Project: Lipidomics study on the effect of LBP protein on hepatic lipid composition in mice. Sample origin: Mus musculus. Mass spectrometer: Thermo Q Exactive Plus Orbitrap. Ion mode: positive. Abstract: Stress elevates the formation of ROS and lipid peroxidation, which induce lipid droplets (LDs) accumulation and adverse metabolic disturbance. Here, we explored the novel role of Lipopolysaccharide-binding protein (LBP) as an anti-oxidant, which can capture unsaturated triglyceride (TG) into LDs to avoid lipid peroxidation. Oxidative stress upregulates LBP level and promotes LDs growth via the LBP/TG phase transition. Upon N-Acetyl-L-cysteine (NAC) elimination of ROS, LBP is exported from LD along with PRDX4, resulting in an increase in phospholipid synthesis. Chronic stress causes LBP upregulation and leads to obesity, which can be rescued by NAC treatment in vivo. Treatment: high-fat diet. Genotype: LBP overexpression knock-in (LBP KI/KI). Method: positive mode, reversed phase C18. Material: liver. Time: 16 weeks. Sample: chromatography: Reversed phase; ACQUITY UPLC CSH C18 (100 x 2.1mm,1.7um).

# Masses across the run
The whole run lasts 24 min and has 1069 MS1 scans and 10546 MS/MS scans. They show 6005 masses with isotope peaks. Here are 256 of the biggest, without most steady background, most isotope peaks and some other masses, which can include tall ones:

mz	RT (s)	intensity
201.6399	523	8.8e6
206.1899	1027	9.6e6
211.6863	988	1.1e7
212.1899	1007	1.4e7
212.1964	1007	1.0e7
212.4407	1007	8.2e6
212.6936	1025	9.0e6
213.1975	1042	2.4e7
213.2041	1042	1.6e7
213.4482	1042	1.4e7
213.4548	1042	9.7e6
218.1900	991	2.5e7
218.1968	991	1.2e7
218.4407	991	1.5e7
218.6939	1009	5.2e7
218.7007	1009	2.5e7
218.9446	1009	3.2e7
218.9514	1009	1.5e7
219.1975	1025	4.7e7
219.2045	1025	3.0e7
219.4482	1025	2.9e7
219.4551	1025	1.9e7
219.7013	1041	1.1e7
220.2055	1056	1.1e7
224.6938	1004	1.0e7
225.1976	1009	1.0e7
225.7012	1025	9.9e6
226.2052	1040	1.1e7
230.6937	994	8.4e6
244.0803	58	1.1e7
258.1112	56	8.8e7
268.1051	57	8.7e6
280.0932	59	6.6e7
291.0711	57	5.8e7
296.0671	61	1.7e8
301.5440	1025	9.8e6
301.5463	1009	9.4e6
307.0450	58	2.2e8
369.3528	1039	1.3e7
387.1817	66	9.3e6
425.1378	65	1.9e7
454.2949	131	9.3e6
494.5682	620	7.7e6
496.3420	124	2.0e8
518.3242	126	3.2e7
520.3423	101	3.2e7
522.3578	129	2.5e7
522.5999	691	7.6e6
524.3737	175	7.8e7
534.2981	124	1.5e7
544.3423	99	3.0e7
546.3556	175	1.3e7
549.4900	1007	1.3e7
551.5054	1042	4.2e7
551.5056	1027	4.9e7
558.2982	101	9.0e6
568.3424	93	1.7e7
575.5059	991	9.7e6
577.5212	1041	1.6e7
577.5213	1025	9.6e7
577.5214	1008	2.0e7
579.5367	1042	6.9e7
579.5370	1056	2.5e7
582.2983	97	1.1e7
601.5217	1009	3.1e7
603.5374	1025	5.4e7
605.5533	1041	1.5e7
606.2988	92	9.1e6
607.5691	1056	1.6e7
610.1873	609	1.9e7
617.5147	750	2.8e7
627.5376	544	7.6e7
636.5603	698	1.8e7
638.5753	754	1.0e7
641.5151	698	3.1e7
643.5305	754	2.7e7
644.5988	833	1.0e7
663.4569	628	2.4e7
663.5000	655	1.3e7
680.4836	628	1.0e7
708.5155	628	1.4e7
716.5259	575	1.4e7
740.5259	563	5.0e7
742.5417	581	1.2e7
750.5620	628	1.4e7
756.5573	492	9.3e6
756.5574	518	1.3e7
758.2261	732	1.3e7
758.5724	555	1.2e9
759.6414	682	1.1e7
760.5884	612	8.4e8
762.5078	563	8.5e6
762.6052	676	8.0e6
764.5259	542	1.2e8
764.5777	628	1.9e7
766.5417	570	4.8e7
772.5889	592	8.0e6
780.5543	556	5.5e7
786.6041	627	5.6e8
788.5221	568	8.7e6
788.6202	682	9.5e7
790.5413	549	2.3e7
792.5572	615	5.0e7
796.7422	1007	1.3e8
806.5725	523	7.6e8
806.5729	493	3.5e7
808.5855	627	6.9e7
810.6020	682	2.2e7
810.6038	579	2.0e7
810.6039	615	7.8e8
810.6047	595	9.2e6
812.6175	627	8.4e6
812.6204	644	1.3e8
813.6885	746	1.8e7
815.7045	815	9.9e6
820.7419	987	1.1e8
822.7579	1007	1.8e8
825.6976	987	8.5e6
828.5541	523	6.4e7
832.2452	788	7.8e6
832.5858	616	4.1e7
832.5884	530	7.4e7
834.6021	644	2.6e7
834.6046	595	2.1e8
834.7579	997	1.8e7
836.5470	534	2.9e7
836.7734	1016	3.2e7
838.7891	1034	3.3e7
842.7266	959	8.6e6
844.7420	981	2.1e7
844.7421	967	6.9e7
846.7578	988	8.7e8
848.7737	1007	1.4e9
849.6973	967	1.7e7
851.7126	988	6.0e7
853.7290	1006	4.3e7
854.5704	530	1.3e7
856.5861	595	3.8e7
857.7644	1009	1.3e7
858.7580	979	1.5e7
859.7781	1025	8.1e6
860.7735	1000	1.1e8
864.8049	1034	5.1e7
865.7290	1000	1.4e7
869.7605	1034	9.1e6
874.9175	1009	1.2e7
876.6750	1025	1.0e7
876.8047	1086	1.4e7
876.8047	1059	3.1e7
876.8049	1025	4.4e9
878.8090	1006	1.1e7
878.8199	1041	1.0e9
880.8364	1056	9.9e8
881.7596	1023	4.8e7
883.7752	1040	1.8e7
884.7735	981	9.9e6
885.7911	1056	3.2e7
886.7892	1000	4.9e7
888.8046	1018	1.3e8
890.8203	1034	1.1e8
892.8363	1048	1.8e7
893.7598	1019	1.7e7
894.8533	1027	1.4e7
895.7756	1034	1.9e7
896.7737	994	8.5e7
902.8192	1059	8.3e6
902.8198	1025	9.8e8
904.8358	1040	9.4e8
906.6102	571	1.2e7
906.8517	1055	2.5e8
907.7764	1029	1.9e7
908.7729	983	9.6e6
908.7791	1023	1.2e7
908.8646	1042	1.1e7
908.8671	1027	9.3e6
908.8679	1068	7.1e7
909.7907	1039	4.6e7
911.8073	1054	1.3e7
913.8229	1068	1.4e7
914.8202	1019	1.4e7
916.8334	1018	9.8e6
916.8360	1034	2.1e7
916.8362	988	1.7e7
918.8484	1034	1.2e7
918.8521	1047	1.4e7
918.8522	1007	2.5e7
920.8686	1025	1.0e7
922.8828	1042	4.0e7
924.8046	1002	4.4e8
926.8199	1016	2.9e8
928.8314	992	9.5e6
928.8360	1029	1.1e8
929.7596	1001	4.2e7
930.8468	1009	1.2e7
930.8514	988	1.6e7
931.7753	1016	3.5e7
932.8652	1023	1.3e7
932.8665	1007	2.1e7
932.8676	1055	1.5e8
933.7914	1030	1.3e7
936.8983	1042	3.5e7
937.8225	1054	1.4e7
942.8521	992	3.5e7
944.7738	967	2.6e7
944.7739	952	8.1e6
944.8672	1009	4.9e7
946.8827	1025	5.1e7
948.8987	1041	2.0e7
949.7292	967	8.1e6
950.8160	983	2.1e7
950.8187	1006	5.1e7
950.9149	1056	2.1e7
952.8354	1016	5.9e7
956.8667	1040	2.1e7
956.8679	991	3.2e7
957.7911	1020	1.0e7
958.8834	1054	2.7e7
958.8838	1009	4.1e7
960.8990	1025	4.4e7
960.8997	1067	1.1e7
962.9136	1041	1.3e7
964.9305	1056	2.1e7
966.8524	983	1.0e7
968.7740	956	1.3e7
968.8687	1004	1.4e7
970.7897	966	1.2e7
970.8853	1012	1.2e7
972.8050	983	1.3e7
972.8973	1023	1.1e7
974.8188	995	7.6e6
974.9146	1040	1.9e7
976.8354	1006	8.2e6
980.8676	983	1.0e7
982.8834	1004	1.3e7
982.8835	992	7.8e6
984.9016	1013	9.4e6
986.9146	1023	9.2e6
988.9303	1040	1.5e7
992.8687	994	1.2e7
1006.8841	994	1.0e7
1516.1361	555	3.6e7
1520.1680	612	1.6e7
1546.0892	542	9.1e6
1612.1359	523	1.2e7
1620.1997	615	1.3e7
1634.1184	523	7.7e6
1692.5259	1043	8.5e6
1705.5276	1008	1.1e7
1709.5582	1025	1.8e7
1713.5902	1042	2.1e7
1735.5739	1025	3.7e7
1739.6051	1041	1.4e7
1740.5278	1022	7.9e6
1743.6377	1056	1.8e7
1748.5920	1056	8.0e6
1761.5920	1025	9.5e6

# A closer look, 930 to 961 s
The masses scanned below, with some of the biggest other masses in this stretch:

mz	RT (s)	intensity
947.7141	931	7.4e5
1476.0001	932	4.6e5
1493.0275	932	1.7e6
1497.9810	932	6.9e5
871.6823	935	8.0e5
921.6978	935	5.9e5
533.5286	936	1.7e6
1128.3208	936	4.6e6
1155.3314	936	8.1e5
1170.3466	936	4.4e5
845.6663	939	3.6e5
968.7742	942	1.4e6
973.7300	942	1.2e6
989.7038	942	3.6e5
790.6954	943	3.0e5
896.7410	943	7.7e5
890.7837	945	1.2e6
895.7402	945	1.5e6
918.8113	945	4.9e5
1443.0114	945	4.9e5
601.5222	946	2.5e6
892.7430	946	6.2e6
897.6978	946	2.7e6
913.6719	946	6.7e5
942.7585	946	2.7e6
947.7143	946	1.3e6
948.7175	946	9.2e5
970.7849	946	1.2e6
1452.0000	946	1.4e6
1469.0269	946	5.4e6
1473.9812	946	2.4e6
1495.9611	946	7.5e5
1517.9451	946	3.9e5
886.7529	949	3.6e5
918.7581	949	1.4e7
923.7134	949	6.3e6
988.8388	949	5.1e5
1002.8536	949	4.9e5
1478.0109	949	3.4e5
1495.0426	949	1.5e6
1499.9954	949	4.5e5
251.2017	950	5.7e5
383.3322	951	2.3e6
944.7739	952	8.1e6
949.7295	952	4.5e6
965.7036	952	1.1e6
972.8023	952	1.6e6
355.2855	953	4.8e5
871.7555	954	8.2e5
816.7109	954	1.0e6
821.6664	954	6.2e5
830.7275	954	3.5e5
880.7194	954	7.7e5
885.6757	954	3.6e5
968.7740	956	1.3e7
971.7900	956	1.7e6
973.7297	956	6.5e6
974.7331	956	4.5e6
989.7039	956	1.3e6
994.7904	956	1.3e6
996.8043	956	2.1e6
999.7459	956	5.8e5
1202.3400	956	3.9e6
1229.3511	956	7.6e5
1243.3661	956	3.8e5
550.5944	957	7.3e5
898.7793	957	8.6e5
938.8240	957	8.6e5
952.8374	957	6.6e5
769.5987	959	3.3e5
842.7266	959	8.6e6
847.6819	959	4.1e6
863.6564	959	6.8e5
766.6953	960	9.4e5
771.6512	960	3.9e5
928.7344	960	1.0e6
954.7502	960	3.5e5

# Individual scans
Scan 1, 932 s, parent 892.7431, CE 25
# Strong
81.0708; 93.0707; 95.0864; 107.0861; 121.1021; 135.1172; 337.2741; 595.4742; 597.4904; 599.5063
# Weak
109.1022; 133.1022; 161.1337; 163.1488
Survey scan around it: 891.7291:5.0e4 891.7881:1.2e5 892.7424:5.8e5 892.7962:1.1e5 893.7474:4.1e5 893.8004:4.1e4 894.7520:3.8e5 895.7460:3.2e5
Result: Level 3: TG 54:8 | C57H94O6 | [M+NH4]+.
Peaks: 599.5063 = C39H67O4+; 597.4904 = C39H65O4+; 163.1488 = C12H19+; 161.1337 = C12H17+; 135.1172 = C10H15+; 133.1022 = C10H13+; 121.1021 = C9H13+; 109.1022 = C8H13+; 107.0861 = C8H11+; 95.0864 = C7H11+; 93.0707 = C7H9+; 81.0708 = C6H9+

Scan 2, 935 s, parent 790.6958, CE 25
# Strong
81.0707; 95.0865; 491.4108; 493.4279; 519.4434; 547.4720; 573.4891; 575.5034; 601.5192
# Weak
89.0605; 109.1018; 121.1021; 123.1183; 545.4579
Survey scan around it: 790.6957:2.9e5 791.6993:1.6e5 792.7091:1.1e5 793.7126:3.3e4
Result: [M+NH4]+ of TG 46:3, C49H88O6 (rule-based lipid annotation).
Peaks: 519.4434 = C33H59O4+; 493.4279 = C31H57O4+; 123.1183 = C9H15+; 121.1021 = C9H13+; 109.1018 = C8H13+; 95.0865 = C7H11+; 81.0707 = C6H9+

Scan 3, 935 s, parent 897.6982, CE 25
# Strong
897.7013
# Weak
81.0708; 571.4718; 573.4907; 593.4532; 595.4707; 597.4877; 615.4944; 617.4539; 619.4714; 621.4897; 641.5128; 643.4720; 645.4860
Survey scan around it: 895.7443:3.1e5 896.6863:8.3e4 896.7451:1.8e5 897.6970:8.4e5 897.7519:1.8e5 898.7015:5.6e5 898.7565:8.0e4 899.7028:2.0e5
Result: Comes out with scan 1, and together they fit one molecule, C57H94O6, as [M+NH4]+ there and [M+Na]+ here. So this ion is probably C57H94NaO6+.

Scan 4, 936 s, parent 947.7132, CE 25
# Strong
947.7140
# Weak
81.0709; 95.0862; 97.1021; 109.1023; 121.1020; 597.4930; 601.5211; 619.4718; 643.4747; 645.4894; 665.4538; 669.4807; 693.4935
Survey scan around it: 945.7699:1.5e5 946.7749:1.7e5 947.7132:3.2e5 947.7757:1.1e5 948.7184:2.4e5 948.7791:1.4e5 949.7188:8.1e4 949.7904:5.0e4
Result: Ion formula C61H96NaO6+; adduct and structure open. A better scan would help confirm this. (p = 0.93).
Peaks: 947.7140 = C61H96NaO6+ (precursor); 645.4894 = C41H66NaO4+; 643.4747 = C41H64NaO4+; 601.5211 = C37H70NaO4+; 597.4930 = C39H65O4+; 121.1020 = C9H13+; 109.1023 = C8H13+; 97.1021 = C7H13+; 95.0862 = C7H11+; 81.0709 = C6H9+

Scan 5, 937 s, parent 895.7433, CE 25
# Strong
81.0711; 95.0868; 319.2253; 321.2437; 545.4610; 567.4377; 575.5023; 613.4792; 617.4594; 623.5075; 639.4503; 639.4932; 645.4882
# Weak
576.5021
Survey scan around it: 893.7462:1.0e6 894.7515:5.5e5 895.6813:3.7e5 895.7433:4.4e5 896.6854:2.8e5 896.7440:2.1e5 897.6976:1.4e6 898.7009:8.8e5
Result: Ion formula C55H100NaO7+; adduct and structure open. A better scan would help confirm this.

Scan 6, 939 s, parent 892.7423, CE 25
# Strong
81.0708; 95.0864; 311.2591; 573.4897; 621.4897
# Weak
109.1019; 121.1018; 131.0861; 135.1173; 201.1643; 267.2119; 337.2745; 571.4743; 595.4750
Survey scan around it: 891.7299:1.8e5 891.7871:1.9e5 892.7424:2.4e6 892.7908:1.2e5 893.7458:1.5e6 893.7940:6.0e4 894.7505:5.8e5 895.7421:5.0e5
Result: triacylglycerol; TG 54:8; C57H94O6; [M+NH4]+.
Peaks: 595.4750 = C39H63O4+; 267.2119 = C20H27+; 135.1173 = C10H15+; 131.0861 = C10H11+; 121.1018 = C9H13+; 109.1019 = C8H13+; 95.0864 = C7H11+; 81.0708 = C6H9+

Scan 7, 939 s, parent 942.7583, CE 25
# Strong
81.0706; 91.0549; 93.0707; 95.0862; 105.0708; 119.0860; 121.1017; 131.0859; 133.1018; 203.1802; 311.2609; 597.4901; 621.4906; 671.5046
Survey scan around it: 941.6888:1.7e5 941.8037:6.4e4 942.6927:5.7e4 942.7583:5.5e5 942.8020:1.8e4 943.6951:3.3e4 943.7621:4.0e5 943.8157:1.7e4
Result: triacylglycerol; TG 58:11; C61H96O6; [M+NH4]+.
Peaks: 621.4906 = C41H65O4+; 311.2609 = C19H35O3+; 203.1802 = C15H23+; 133.1018 = C10H13+; 131.0859 = C10H11+; 121.1017 = C9H13+; 119.0860 = C9H11+; 105.0708 = C8H9+; 95.0862 = C7H11+; 93.0707 = C7H9+; 91.0549 = C7H7+; 81.0706 = C6H9+

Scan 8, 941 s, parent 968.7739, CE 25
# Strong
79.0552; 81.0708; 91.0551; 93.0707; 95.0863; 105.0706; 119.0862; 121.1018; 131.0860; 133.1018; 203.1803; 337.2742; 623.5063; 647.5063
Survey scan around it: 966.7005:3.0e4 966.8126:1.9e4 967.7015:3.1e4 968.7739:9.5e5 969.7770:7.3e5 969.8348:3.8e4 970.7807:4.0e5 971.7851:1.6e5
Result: triacylglycerol; TG 60:12; C63H98O6; [M+NH4]+.
Peaks: 647.5063 = C43H67O4+; 623.5063 = C41H67O4+; 203.1803 = C15H23+; 133.1018 = C10H13+; 131.0860 = C10H11+; 121.1018 = C9H13+; 119.0862 = C9H11+; 105.0706 = C8H9+; 95.0863 = C7H11+; 93.0707 = C7H9+; 91.0551 = C7H7+; 81.0708 = C6H9+; 79.0552 = C6H7+

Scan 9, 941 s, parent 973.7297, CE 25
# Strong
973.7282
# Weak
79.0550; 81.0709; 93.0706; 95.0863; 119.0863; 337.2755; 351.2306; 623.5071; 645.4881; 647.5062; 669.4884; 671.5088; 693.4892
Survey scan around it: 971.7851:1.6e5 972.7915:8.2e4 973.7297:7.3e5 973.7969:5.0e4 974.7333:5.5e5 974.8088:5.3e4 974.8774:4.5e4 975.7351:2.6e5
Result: Comes out with scan 8, and together they fit one molecule, C63H98O6, as [M+NH4]+ there and [M+Na]+ here. The ion is then C63H98NaO6+.
Peaks: 973.7282 = C63H98NaO6+ (precursor); 693.4892 = C45H66NaO4+; 669.4884 = C43H66NaO4+; 645.4881 = C41H66NaO4+; 119.0863 = C9H11+; 95.0863 = C7H11+; 93.0706 = C7H9+; 81.0709 = C6H9+; 79.0550 = C6H7+

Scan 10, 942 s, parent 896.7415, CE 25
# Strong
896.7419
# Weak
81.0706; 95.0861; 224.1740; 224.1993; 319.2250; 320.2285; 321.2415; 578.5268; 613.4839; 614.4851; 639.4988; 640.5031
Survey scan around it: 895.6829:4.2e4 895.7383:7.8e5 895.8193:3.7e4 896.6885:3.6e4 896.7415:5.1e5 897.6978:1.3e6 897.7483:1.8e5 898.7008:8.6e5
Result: Ion formula C55H100NaO7+; adduct and structure open. The selected precursor is its M+1 isotope peak.

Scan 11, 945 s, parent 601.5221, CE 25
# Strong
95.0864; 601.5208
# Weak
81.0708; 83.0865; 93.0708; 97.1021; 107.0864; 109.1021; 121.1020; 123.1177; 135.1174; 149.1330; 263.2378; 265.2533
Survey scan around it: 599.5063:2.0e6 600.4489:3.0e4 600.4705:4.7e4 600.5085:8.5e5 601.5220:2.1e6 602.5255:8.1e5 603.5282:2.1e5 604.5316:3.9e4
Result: Comes out with scan 4, whose fragments include this mass, so it may be a piece formed before the scan. From this scan alone: Likely formula C39H70O5 ([M+H-H2O]+, ion C39H69O4+). (p = 0.95).
Peaks: 601.5208 = C39H69O4+ (precursor); 149.1330 = C11H17+; 135.1174 = C10H15+; 123.1177 = C9H15+; 121.1020 = C9H13+; 109.1021 = C8H13+; 107.0864 = C8H11+; 97.1021 = C7H13+; 95.0864 = C7H11+; 93.0708 = C7H9+; 83.0865 = C6H11+; 81.0708 = C6H9+

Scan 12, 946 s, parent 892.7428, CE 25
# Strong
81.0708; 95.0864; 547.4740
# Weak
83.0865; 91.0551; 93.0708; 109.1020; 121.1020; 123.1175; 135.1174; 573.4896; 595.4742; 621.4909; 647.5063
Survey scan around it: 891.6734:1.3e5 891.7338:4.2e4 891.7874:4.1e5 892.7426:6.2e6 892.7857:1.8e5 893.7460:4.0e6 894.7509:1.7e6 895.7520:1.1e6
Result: [M+NH4]+ of TG 54:8, C57H94O6 (rule-based lipid annotation).
Peaks: 647.5063 = C43H67O4+; 621.4909 = C41H65O4+; 135.1174 = C10H15+; 123.1175 = C9H15+; 121.1020 = C9H13+; 109.1020 = C8H13+; 95.0864 = C7H11+; 93.0708 = C7H9+; 91.0551 = C7H7+; 83.0865 = C6H11+; 81.0708 = C6H9+

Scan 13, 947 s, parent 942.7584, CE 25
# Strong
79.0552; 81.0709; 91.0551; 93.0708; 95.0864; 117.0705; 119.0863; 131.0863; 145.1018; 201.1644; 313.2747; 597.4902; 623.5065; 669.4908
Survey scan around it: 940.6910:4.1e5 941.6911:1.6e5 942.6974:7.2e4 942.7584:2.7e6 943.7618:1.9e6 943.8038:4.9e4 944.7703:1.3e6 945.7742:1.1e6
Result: Likely formula C61H96O6 ([M+NH4]+, ion C61H100NO6+). (p = 1.00).
Peaks: 669.4908 = C45H65O4+; 623.5065 = C41H67O4+; 145.1018 = C11H13+; 131.0863 = C10H11+; 119.0863 = C9H11+; 117.0705 = C9H9+; 95.0864 = C7H11+; 93.0708 = C7H9+; 91.0551 = C7H7+; 81.0709 = C6H9+; 79.0552 = C6H7+

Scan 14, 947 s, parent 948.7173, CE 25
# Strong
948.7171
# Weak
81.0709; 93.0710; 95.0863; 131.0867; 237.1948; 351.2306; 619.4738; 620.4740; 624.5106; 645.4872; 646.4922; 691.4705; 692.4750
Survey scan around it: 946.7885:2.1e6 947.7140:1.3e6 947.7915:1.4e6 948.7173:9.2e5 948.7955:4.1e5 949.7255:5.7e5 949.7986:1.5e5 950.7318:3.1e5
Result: By mass alone: 131.0867 C10H11+, 95.0863 C7H11+, 93.0710 C7H9+, 81.0709 C6H9+.

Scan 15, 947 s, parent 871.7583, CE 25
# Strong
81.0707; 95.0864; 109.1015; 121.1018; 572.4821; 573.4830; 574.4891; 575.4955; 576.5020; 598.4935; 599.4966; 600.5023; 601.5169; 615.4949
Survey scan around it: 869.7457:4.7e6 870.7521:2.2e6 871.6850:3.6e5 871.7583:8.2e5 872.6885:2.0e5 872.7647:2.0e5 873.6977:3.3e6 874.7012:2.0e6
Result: Ion formula C55H100NO6+; adduct and structure open. The selected precursor is its M+1 isotope peak. (p = 0.96)

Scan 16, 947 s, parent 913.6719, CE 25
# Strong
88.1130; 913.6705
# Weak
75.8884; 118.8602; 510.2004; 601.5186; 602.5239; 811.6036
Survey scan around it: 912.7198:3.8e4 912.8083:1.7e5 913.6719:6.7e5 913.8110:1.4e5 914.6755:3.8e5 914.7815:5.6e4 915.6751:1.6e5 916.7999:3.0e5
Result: This mass peaks at the same time as that of scan 1, and the two masses fit one molecule, C57H94O6, as [M+NH4]+ there and [M+K]+ here. That would make the ion C57H94KO6+.

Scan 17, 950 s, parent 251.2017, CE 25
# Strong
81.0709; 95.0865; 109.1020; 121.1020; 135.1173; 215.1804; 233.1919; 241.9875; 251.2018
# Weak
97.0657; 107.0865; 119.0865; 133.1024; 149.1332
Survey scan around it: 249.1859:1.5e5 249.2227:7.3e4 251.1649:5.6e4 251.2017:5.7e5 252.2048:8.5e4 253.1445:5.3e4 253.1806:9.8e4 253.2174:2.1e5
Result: Ion formula C16H27O2+; adduct and structure open. (p = 1.00).
Peaks: 251.2018 = C16H27O2+ (precursor); 233.1919 = C16H25O+ (H2O lost); 215.1804 = C16H23+ (2 H2O lost); 149.1332 = C11H17+; 135.1173 = C10H15+; 133.1024 = C10H13+; 121.1020 = C9H13+; 119.0865 = C9H11+; 109.1020 = C8H13+; 107.0865 = C8H11+; 97.0657 = C6H9O+; 95.0865 = C7H11+; 81.0709 = C6H9+

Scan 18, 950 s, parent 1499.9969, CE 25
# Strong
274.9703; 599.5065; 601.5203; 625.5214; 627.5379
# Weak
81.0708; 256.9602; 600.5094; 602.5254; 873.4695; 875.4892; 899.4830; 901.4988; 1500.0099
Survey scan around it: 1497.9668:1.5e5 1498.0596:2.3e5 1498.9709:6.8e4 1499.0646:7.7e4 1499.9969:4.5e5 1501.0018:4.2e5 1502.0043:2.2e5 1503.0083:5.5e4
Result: Best ion formula, uncertain: C83H146NaO17P2+. Much of the strong signal is not assigned to this ion.

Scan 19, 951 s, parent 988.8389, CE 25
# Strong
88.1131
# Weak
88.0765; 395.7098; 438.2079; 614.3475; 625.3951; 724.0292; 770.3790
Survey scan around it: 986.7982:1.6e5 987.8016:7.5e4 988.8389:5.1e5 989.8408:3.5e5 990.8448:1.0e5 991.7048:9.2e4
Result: Best ion formula, uncertain: C64H110NO6+. A better scan would help confirm this. (p = 0.79)

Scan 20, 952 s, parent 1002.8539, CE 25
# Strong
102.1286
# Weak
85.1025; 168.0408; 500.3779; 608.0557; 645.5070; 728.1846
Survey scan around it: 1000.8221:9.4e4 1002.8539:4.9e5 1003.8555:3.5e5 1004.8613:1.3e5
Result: Best ion formula, uncertain: C65H112NO6+. (p = 0.78).
Peaks: 102.1286 = C6H16N+; 85.1025 = C6H13+

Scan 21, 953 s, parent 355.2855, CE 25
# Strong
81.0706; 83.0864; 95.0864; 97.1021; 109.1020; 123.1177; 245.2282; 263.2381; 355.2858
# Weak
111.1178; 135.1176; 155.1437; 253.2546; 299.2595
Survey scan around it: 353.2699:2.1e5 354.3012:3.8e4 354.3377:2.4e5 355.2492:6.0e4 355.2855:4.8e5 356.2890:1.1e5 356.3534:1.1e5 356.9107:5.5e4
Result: Ion formula C21H39O4+; adduct and structure open. (p = 0.99).
Peaks: 355.2858 = C21H39O4+ (precursor); 299.2595 = C18H35O3+ (C3H4O lost); 263.2381 = C18H31O+ (C3H8O3 lost); 253.2546 = C17H33O+; 245.2282 = C18H29+; 155.1437 = C10H19O+; 135.1176 = C10H15+; 123.1177 = C9H15+; 111.1178 = C8H15+; 109.1020 = C8H13+; 97.1021 = C7H13+; 95.0864 = C7H11+; 83.0864 = C6H11+; 81.0706 = C6H9+

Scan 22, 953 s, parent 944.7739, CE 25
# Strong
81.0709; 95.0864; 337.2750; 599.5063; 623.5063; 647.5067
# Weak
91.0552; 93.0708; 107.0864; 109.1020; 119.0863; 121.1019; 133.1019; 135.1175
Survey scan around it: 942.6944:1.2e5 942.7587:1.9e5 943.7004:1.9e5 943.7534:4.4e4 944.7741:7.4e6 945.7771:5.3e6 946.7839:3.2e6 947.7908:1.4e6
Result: triacylglycerol; TG 58:10; C61H98O6; [M+NH4]+.
Peaks: 647.5067 = C43H67O4+; 623.5063 = C41H67O4+; 599.5063 = C39H67O4+; 135.1175 = C10H15+; 133.1019 = C10H13+; 121.1019 = C9H13+; 119.0863 = C9H11+; 109.1020 = C8H13+; 107.0864 = C8H11+; 95.0864 = C7H11+; 93.0708 = C7H9+; 91.0552 = C7H7+; 81.0709 = C6H9+

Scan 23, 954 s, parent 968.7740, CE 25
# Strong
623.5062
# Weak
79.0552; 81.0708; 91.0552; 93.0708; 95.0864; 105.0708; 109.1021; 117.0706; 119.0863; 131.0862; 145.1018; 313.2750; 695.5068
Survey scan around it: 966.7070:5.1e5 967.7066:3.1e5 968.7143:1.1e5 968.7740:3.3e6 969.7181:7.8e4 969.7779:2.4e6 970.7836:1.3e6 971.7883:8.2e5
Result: Lipid: TG 60:12 (C63H98O6, [M+NH4]+). Sum composition; the individual chains are not resolved.
Peaks: 695.5068 = C47H67O4+; 623.5062 = C41H67O4+; 145.1018 = C11H13+; 131.0862 = C10H11+; 119.0863 = C9H11+; 117.0706 = C9H9+; 109.1021 = C8H13+; 105.0708 = C8H9+; 95.0864 = C7H11+; 93.0708 = C7H9+; 91.0552 = C7H7+; 81.0708 = C6H9+; 79.0552 = C6H7+

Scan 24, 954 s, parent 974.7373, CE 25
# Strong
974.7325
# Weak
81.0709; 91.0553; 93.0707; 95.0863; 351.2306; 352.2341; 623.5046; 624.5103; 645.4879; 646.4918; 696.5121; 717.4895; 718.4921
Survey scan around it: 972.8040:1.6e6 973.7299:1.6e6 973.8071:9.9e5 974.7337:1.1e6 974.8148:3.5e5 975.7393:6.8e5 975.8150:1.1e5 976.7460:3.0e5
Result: Best ion formula, uncertain: C63H98NaO6+. The selected precursor is its M+1 isotope peak.

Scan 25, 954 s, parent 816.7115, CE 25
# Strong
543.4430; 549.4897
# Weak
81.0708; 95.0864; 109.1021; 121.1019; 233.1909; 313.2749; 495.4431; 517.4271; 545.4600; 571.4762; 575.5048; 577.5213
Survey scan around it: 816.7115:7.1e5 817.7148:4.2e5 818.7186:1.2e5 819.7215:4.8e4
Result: [M+NH4]+ of TG 48:4, C51H90O6 (rule-based lipid annotation).
Peaks: 571.4762 = C37H63O4+; 545.4600 = C35H61O4+; 495.4431 = C31H59O4+; 121.1019 = C9H13+; 109.1021 = C8H13+; 95.0864 = C7H11+; 81.0708 = C6H9+

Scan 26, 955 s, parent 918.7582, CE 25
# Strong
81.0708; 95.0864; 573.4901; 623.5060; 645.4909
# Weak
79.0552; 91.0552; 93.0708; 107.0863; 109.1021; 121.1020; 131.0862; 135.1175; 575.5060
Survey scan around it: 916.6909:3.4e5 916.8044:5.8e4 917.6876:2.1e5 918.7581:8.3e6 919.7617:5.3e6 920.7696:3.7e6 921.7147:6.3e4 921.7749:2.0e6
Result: Level 3: TG 56:9 | C59H96O6 | [M+NH4]+.
Peaks: 645.4909 = C43H65O4+; 623.5060 = C41H67O4+; 575.5060 = C37H67O4+; 135.1175 = C10H15+; 131.0862 = C10H11+; 121.1020 = C9H13+; 109.1021 = C8H13+; 107.0863 = C8H11+; 95.0864 = C7H11+; 93.0708 = C7H9+; 91.0552 = C7H7+; 81.0708 = C6H9+; 79.0552 = C6H7+

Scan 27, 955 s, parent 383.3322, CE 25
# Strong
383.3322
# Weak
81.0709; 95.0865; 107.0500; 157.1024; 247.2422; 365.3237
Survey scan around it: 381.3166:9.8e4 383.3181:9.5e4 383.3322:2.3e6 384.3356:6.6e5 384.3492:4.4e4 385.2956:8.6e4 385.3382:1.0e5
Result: Ion formula C27H43O+; adduct and structure open. (p = 1.00).
Peaks: 383.3322 = C27H43O+ (precursor); 365.3237 = C27H41+ (H2O lost); 157.1024 = C12H13+; 107.0500 = C7H7O+; 95.0865 = C7H11+; 81.0709 = C6H9+

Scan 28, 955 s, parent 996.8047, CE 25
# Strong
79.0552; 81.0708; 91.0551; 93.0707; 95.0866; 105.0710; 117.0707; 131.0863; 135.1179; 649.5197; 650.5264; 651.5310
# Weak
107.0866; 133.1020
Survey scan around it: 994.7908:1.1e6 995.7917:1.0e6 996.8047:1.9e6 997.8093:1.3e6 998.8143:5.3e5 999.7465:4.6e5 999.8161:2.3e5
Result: Ion formula C65H106NO6+; adduct and structure open. (p = 1.00).
Peaks: 135.1179 = C10H15+; 133.1020 = C10H13+; 131.0863 = C10H11+; 117.0707 = C9H9+; 107.0866 = C8H11+; 105.0710 = C8H9+; 95.0866 = C7H11+; 93.0707 = C7H9+; 91.0551 = C7H7+; 81.0708 = C6H9+; 79.0552 = C6H7+

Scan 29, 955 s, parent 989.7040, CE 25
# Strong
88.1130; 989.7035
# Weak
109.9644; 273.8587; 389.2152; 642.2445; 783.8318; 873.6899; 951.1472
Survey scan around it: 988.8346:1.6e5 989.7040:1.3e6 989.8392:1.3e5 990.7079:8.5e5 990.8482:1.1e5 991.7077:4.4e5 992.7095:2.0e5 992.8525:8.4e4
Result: Comes out with scan 23, and the two masses fit one molecule, C63H98O6, as [M+NH4]+ there and [M+K]+ here. That would make the ion C63H98KO6+.

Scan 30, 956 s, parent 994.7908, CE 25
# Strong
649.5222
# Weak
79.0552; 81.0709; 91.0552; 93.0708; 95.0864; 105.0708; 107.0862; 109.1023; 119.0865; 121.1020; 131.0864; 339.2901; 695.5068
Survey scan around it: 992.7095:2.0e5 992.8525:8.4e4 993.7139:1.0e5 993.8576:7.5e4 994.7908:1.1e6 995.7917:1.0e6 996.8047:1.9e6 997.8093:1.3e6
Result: Best ion formula, uncertain: C65H104NO6+.
Peaks: 695.5068 = C47H67O4+; 649.5222 = C43H69O4+; 131.0864 = C10H11+; 121.1020 = C9H13+; 119.0865 = C9H11+; 109.1023 = C8H13+; 107.0862 = C8H11+; 105.0708 = C8H9+; 95.0864 = C7H11+; 93.0708 = C7H9+; 91.0552 = C7H7+; 81.0709 = C6H9+; 79.0552 = C6H7+

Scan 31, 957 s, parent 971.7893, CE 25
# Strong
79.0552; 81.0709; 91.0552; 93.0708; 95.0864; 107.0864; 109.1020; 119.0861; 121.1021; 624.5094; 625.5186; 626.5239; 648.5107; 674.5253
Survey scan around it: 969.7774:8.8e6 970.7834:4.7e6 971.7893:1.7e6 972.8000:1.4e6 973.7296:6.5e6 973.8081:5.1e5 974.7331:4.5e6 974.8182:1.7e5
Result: Ion formula C63H104NO6+; adduct and structure open. The selected precursor is its M+1 isotope peak. (p = 0.97)

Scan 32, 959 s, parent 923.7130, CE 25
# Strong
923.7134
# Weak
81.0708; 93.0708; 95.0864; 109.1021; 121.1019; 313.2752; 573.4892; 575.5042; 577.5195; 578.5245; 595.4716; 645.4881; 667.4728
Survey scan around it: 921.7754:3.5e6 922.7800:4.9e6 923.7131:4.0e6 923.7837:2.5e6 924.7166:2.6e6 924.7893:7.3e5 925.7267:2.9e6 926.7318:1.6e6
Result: Appears at about the same time as scan 26, and together they fit one molecule, C59H96O6, as [M+NH4]+ there and [M+Na]+ here. So this ion is probably C59H96NaO6+.
Peaks: 923.7134 = C59H96NaO6+ (precursor); 667.4728 = C43H64NaO4+; 645.4881 = C41H66NaO4+; 577.5195 = C35H70NaO4+; 575.5042 = C35H68NaO4+; 573.4892 = C35H66NaO4+; 313.2752 = C19H37O3+; 121.1019 = C9H13+; 109.1021 = C8H13+; 95.0864 = C7H11+; 93.0708 = C7H9+; 81.0708 = C6H9+

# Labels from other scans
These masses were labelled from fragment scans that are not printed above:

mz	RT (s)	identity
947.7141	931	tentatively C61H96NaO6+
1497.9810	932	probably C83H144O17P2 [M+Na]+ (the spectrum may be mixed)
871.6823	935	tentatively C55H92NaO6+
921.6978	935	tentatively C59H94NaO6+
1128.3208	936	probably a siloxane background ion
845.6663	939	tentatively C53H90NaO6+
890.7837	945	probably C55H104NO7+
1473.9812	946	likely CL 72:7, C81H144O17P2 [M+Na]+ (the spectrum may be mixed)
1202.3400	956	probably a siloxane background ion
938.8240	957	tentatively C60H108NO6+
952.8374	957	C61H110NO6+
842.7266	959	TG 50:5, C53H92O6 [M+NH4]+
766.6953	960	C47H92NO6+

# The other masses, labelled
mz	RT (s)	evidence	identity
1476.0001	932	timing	probably [M+H]+ of the molecule that gives 1497.9810 (C83H144O17P2)
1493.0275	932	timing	probably [M+NH4]+ of the molecule that gives 1497.9810 (C83H144O17P2)
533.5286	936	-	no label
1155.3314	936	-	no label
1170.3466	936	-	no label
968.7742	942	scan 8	TG 60:12, C63H98O6 [M+NH4]+
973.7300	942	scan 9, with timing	probably [M+Na]+ of the molecule that gives 968.7742 (TG 60:12)
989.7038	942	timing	probably [M+K]+ of the molecule that gives 968.7742 (TG 60:12)
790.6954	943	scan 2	TG 46:3, C49H88O6 [M+NH4]+
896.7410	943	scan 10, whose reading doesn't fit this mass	no label
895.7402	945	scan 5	probably C55H100NaO7+
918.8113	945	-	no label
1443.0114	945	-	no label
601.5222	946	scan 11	probably C39H70O5 [M+H-H2O]+
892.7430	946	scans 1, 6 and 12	TG 54:8, C57H94O6 [M+NH4]+
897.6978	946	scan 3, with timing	probably [M+Na]+ of the molecule that gives 892.7430 (TG 54:8)
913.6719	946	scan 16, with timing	probably [M+K]+ of the molecule that gives 892.7430 (TG 54:8)
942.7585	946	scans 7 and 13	TG 58:11, C61H96O6 [M+NH4]+
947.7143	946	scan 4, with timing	probably [M+Na]+ of the molecule that gives 942.7585 (TG 58:11)
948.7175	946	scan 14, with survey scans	probably an isotope peak of 947.7143
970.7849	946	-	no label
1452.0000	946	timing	probably [M+H]+ of the molecule that gives 1473.9812 (likely CL 72:7)
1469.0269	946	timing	probably [M+NH4]+ of the molecule that gives 1473.9812 (likely CL 72:7)
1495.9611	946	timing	probably [M+2Na-H]+ of the molecule that gives 1473.9812 (likely CL 72:7)
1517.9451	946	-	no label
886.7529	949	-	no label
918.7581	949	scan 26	TG 56:9, C59H96O6 [M+NH4]+
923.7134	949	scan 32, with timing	probably [M+Na]+ of the molecule that gives 918.7581 (TG 56:9)
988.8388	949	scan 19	tentatively C64H110NO6+
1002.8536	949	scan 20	tentatively C65H112NO6+
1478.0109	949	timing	probably [M+H]+ of the molecule that gives 1499.9954 (tentatively C83H146O17P2)
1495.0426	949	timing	probably [M+NH4]+ of the molecule that gives 1499.9954 (tentatively C83H146O17P2)
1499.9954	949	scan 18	tentatively C83H146NaO17P2+ (the spectrum may be mixed), which with 1478.0109 and 1495.0426 fits [M+Na]+ of C83H146O17P2
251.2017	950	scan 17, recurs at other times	C16H27O2+ (perhaps background, or a peak's tail)
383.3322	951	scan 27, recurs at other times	C27H43O+ (perhaps background, or a peak's tail)
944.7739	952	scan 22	TG 58:10, C61H98O6 [M+NH4]+
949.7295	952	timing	probably [M+Na]+ of the molecule that gives 944.7739 (TG 58:10)
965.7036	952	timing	probably [M+K]+ of the molecule that gives 944.7739 (TG 58:10)
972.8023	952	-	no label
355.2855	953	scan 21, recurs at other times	C21H39O4+ (perhaps background, or a peak's tail)
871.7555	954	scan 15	perhaps an isotope peak of C55H100NO6+
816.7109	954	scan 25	TG 48:4, C51H90O6 [M+NH4]+
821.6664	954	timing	probably [M+Na]+ of the molecule that gives 816.7109 (TG 48:4)
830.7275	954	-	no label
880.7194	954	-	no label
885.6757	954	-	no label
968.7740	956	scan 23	TG 60:12, C63H98O6 [M+NH4]+
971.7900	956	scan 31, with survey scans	probably an isotope peak of 968.7740
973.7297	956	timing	probably [M+Na]+ of the molecule that gives 968.7740 (TG 60:12)
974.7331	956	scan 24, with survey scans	probably an isotope peak of 973.7297
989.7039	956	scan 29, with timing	probably [M+K]+ of the molecule that gives 968.7740 (TG 60:12)
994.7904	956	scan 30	tentatively C65H104NO6+
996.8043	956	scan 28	C65H106NO6+
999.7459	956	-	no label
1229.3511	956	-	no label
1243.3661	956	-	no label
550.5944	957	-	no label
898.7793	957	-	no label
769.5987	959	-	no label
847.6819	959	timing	probably [M+Na]+ of the molecule that gives 842.7266 (TG 50:5)
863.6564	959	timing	probably [M+K]+ of the molecule that gives 842.7266 (TG 50:5)
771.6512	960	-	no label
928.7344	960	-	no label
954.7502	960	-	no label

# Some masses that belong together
- At 932 s, 3 masses probably come from one molecule, C83H144O17P2: 1497.9810 [M+Na]+, 1476.0001 [M+H]+ and 1493.0275 [M+NH4]+.
- At 942 s, 3 masses probably come from one molecule, TG 60:12 (C63H98O6): 968.7742 [M+NH4]+, 973.7300 [M+Na]+ and 989.7038 [M+K]+.
- At 946 s, 3 masses probably come from one molecule, TG 54:8 (C57H94O6): 892.7430 [M+NH4]+, 897.6978 [M+Na]+ and 913.6719 [M+K]+.
- At 946 s, 2 masses probably come from one molecule, TG 58:11 (C61H96O6): 942.7585 [M+NH4]+ and 947.7143 [M+Na]+.
- At 946 s, 4 masses probably come from one molecule, likely CL 72:7 (C81H144O17P2): 1473.9812 [M+Na]+, 1452.0000 [M+H]+, 1469.0269 [M+NH4]+ and 1495.9611 [M+2Na-H]+.
- At 949 s, 2 masses probably come from one molecule, TG 56:9 (C59H96O6): 918.7581 [M+NH4]+ and 923.7134 [M+Na]+.
- At 949 s, 3 masses probably come from one molecule, C83H146O17P2: 1499.9954 [M+Na]+, 1478.0109 [M+H]+ and 1495.0426 [M+NH4]+.
- At 952 s, 3 masses probably come from one molecule, TG 58:10 (C61H98O6): 944.7739 [M+NH4]+, 949.7295 [M+Na]+ and 965.7036 [M+K]+.
- At 954 s, 2 masses probably come from one molecule, TG 48:4 (C51H90O6): 816.7109 [M+NH4]+ and 821.6664 [M+Na]+.
- At 956 s, 3 masses probably come from one molecule, TG 60:12 (C63H98O6): 968.7740 [M+NH4]+, 973.7297 [M+Na]+ and 989.7039 [M+K]+.
- At 959 s, 3 masses probably come from one molecule, TG 50:5 (C53H92O6): 842.7266 [M+NH4]+, 847.6819 [M+Na]+ and 863.6564 [M+K]+.